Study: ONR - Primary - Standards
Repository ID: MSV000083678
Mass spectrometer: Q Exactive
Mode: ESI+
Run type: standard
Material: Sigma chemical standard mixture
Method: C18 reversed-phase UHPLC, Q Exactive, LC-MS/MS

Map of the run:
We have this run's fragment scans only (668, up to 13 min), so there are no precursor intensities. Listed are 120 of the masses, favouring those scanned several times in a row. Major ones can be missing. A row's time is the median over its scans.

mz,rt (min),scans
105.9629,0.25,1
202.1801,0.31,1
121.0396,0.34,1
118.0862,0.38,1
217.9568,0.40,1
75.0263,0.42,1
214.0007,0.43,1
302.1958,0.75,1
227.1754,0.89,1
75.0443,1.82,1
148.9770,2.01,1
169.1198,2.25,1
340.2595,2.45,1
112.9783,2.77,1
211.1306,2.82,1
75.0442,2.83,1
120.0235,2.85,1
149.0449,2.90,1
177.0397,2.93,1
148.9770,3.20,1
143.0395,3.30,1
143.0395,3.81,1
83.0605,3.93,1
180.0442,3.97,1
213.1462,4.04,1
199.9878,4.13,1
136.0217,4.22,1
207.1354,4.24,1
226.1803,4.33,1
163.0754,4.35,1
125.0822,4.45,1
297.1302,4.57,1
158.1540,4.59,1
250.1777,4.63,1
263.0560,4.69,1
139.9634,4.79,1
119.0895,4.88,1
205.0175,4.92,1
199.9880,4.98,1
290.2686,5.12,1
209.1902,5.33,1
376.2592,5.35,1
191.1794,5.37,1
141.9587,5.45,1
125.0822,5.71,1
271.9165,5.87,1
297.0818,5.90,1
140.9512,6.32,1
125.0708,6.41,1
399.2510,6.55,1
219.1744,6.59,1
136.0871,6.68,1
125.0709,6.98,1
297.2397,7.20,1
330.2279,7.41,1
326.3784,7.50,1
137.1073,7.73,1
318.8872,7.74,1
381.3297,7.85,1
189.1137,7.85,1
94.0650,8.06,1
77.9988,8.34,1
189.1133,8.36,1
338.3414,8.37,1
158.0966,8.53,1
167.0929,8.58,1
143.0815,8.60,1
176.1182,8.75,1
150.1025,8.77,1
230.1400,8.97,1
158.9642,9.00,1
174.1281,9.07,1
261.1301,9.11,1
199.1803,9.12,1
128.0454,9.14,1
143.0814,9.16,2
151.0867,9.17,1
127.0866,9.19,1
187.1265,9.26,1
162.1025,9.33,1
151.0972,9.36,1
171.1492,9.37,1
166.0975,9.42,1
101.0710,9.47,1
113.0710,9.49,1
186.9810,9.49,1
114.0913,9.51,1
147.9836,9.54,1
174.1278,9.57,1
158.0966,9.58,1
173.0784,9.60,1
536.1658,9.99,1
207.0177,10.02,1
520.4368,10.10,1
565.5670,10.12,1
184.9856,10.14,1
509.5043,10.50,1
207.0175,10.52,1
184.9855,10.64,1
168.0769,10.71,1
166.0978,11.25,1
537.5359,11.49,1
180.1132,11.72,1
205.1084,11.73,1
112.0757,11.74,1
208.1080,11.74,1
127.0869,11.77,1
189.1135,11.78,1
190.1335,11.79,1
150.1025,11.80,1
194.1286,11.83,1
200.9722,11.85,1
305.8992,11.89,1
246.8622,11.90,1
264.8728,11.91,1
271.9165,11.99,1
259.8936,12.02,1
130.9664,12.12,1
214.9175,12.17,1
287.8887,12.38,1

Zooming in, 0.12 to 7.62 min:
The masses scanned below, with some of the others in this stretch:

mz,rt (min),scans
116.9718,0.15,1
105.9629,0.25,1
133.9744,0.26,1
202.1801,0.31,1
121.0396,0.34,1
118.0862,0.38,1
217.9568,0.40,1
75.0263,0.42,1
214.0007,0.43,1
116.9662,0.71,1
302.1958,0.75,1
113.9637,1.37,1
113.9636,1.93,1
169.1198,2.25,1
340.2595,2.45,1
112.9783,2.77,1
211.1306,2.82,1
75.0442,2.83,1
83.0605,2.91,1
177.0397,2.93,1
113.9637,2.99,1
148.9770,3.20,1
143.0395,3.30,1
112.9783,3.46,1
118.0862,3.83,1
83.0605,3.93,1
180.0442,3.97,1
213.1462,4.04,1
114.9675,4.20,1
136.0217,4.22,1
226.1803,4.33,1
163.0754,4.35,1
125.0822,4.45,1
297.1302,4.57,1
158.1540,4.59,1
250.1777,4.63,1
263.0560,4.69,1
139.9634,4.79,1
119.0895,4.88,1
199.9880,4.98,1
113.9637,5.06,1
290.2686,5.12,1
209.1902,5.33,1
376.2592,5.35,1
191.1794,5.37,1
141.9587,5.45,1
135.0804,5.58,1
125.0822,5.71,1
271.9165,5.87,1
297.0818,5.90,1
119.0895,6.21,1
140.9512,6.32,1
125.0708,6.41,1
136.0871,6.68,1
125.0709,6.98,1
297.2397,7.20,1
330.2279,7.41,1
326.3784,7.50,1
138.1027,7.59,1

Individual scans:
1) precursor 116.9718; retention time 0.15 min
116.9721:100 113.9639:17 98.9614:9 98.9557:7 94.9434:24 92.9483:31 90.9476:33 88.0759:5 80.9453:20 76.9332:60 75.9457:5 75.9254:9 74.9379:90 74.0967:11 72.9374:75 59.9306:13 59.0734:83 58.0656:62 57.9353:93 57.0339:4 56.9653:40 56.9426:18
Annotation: Likely inorganic or metal-containing ion.

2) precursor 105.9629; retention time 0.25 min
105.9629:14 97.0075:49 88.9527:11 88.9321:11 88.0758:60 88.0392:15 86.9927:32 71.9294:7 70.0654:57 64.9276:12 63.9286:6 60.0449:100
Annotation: No confident match or formula.

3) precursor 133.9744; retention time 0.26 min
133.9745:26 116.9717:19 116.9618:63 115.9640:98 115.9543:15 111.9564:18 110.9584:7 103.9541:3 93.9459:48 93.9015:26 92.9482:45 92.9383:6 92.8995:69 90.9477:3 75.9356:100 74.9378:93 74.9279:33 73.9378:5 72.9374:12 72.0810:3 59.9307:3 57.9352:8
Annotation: Likely inorganic or metal-containing ion.

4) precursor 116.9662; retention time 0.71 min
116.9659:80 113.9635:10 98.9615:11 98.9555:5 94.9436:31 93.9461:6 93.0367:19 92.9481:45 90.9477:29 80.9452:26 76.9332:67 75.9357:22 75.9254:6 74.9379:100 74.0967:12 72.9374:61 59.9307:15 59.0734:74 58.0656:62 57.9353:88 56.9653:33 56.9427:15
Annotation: Likely inorganic or metal-containing ion.

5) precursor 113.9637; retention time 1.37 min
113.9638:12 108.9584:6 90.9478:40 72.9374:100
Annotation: Likely iron adduct ion: FeC2H4NO+.

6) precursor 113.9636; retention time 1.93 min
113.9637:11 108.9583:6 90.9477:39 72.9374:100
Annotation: Likely iron adduct ion: FeC2H4NO+.

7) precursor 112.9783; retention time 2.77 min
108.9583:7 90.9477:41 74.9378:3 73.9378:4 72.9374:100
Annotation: Likely inorganic or metal-containing ion.

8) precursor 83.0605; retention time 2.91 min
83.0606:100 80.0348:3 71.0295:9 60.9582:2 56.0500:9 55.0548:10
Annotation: C4H7N2+; most likely C4H6N2 as [M+H]+. No structure assigned.

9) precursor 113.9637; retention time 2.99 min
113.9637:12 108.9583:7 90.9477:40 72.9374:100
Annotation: Likely iron adduct ion: FeC2H4NO+.

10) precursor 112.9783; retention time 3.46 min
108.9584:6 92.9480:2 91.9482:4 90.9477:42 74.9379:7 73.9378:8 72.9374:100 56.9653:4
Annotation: Likely inorganic or metal-containing ion.

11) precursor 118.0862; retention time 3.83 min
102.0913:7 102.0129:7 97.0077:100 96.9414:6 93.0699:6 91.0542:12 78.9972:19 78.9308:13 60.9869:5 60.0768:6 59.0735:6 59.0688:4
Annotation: Ion formula probably C5H12NO2+. Much of the strong signal is not assigned to this ion.

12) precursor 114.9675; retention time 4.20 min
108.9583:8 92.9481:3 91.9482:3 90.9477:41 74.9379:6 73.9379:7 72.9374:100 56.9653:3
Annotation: Likely inorganic or metal-containing ion.

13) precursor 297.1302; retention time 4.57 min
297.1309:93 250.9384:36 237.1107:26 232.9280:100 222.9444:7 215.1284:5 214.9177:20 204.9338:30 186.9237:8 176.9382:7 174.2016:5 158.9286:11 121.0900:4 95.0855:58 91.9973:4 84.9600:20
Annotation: C13H22NaO6+; most likely C13H22O6 as [M+Na]+. No structure assigned. Much of the strong signal is not assigned to this ion.

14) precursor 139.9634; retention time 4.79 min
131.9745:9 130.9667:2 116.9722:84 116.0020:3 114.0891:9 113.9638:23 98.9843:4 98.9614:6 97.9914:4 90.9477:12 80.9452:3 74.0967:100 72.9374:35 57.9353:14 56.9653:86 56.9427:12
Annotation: Likely inorganic or metal-containing ion.

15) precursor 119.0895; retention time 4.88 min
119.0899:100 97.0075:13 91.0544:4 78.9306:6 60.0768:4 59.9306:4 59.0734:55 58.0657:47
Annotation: No annotation.

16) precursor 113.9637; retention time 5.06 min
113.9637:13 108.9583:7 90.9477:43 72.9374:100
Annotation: Likely iron adduct ion: FeC2H4NO+.

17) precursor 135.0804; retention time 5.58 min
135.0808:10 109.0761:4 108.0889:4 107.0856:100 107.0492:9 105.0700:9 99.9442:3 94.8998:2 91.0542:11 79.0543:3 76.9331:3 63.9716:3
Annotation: C9H11O+; most likely C9H10O as [M+H]+. No structure assigned. Likely class: Benzene and substituted derivatives.
Possible structures for C9H10O [M+H]+ (probability):
- 3,4-Dimethylbenzaldehyde, Cc1ccc(C=O)cc1C, p=15%
- 2,4-Dimethylbenzaldehyde, Cc1ccc(C=O)c(C)c1, p=7%
- 3,5-Dimethylbenzaldehyde, Cc1cc(C)cc(C=O)c1, p=4%
- other, p=74%
Peaks:
- 91.0542 = C7H7+ (loss of C2H4O)
- 105.0700 = C8H9+ (loss of CH2O)
- 107.0492 = C7H7O+ (loss of C2H4)
- 107.0856 = C8H11+ (loss of CO)
- 135.0808 = C9H11O+ (precursor)

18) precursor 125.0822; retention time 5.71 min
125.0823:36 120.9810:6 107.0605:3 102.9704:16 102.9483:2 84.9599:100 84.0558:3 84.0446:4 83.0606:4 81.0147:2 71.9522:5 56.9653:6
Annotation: Likely inorganic or metal-containing ion.

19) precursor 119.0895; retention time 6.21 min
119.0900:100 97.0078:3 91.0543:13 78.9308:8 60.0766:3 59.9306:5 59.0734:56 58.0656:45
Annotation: Not annotated.

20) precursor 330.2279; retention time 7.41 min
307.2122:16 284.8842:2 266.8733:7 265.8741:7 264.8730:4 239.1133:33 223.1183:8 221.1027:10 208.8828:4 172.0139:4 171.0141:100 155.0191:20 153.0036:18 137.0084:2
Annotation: Ion formula probably C17H32NO5+. The call may need more than this one scan. Much of the strong signal is not assigned to this ion.

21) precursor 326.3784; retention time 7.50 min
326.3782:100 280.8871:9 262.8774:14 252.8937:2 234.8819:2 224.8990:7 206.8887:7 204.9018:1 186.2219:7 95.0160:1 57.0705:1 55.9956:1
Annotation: The ion is C22H48N+. This scan alone may not settle the call.

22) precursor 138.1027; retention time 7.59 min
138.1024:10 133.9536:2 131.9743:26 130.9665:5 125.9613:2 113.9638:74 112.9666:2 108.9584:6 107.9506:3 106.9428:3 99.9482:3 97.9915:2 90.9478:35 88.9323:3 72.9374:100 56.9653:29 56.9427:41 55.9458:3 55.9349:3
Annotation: Likely inorganic or metal-containing ion.

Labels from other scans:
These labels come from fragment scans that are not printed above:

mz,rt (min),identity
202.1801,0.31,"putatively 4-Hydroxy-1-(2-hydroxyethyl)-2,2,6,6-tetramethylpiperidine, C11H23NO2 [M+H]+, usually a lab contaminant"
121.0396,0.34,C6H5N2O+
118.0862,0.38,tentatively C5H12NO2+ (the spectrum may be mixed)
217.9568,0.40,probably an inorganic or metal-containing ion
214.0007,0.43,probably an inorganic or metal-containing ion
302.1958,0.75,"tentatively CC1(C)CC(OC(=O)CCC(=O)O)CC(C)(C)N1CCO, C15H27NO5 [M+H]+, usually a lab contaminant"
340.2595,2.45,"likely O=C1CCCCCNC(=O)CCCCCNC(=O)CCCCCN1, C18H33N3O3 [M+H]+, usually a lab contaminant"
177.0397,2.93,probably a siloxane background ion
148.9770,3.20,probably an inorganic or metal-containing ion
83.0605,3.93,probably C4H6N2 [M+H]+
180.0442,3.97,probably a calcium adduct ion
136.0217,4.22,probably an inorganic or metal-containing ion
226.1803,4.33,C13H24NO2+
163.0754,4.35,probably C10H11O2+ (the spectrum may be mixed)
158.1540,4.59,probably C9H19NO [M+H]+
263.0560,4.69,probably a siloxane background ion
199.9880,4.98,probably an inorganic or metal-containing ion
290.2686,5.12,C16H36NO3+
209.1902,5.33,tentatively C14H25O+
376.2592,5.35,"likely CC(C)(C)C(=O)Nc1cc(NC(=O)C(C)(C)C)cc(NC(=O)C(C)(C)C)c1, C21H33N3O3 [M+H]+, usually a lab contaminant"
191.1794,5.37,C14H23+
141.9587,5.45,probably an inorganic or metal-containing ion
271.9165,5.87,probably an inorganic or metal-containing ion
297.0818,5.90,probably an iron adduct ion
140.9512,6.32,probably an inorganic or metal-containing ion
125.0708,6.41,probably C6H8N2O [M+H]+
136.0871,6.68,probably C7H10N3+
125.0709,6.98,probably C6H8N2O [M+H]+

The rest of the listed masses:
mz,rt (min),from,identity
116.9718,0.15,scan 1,probably an inorganic or metal-containing ion
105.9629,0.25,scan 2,unknown
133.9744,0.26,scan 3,probably an inorganic or metal-containing ion
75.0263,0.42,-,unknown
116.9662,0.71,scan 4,probably an inorganic or metal-containing ion
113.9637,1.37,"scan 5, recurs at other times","probably an iron adduct ion (perhaps background, or a peak's tail)"
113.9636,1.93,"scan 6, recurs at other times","probably an iron adduct ion (perhaps background, or a peak's tail)"
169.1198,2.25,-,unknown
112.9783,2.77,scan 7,probably an inorganic or metal-containing ion
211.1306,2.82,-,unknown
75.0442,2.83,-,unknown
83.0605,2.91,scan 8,probably C4H6N2 [M+H]+
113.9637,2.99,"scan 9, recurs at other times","probably an iron adduct ion (perhaps background, or a peak's tail)"
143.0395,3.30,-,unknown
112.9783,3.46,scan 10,probably an inorganic or metal-containing ion
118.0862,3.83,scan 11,tentatively C5H12NO2+ (the spectrum may be mixed)
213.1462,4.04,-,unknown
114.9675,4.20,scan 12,probably an inorganic or metal-containing ion
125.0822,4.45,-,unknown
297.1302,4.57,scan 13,probably C13H22O6 [M+Na]+ (the spectrum may be mixed)
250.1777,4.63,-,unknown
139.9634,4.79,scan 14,probably an inorganic or metal-containing ion
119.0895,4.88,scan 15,unknown
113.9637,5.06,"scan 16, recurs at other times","probably an iron adduct ion (perhaps background, or a peak's tail)"
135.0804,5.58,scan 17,probably C9H10O [M+H]+
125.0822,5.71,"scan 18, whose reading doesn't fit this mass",unknown
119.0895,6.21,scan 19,unknown
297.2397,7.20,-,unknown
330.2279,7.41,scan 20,tentatively C17H32NO5+ (the spectrum may be mixed)
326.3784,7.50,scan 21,probably C22H48N+
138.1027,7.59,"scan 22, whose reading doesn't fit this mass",unknown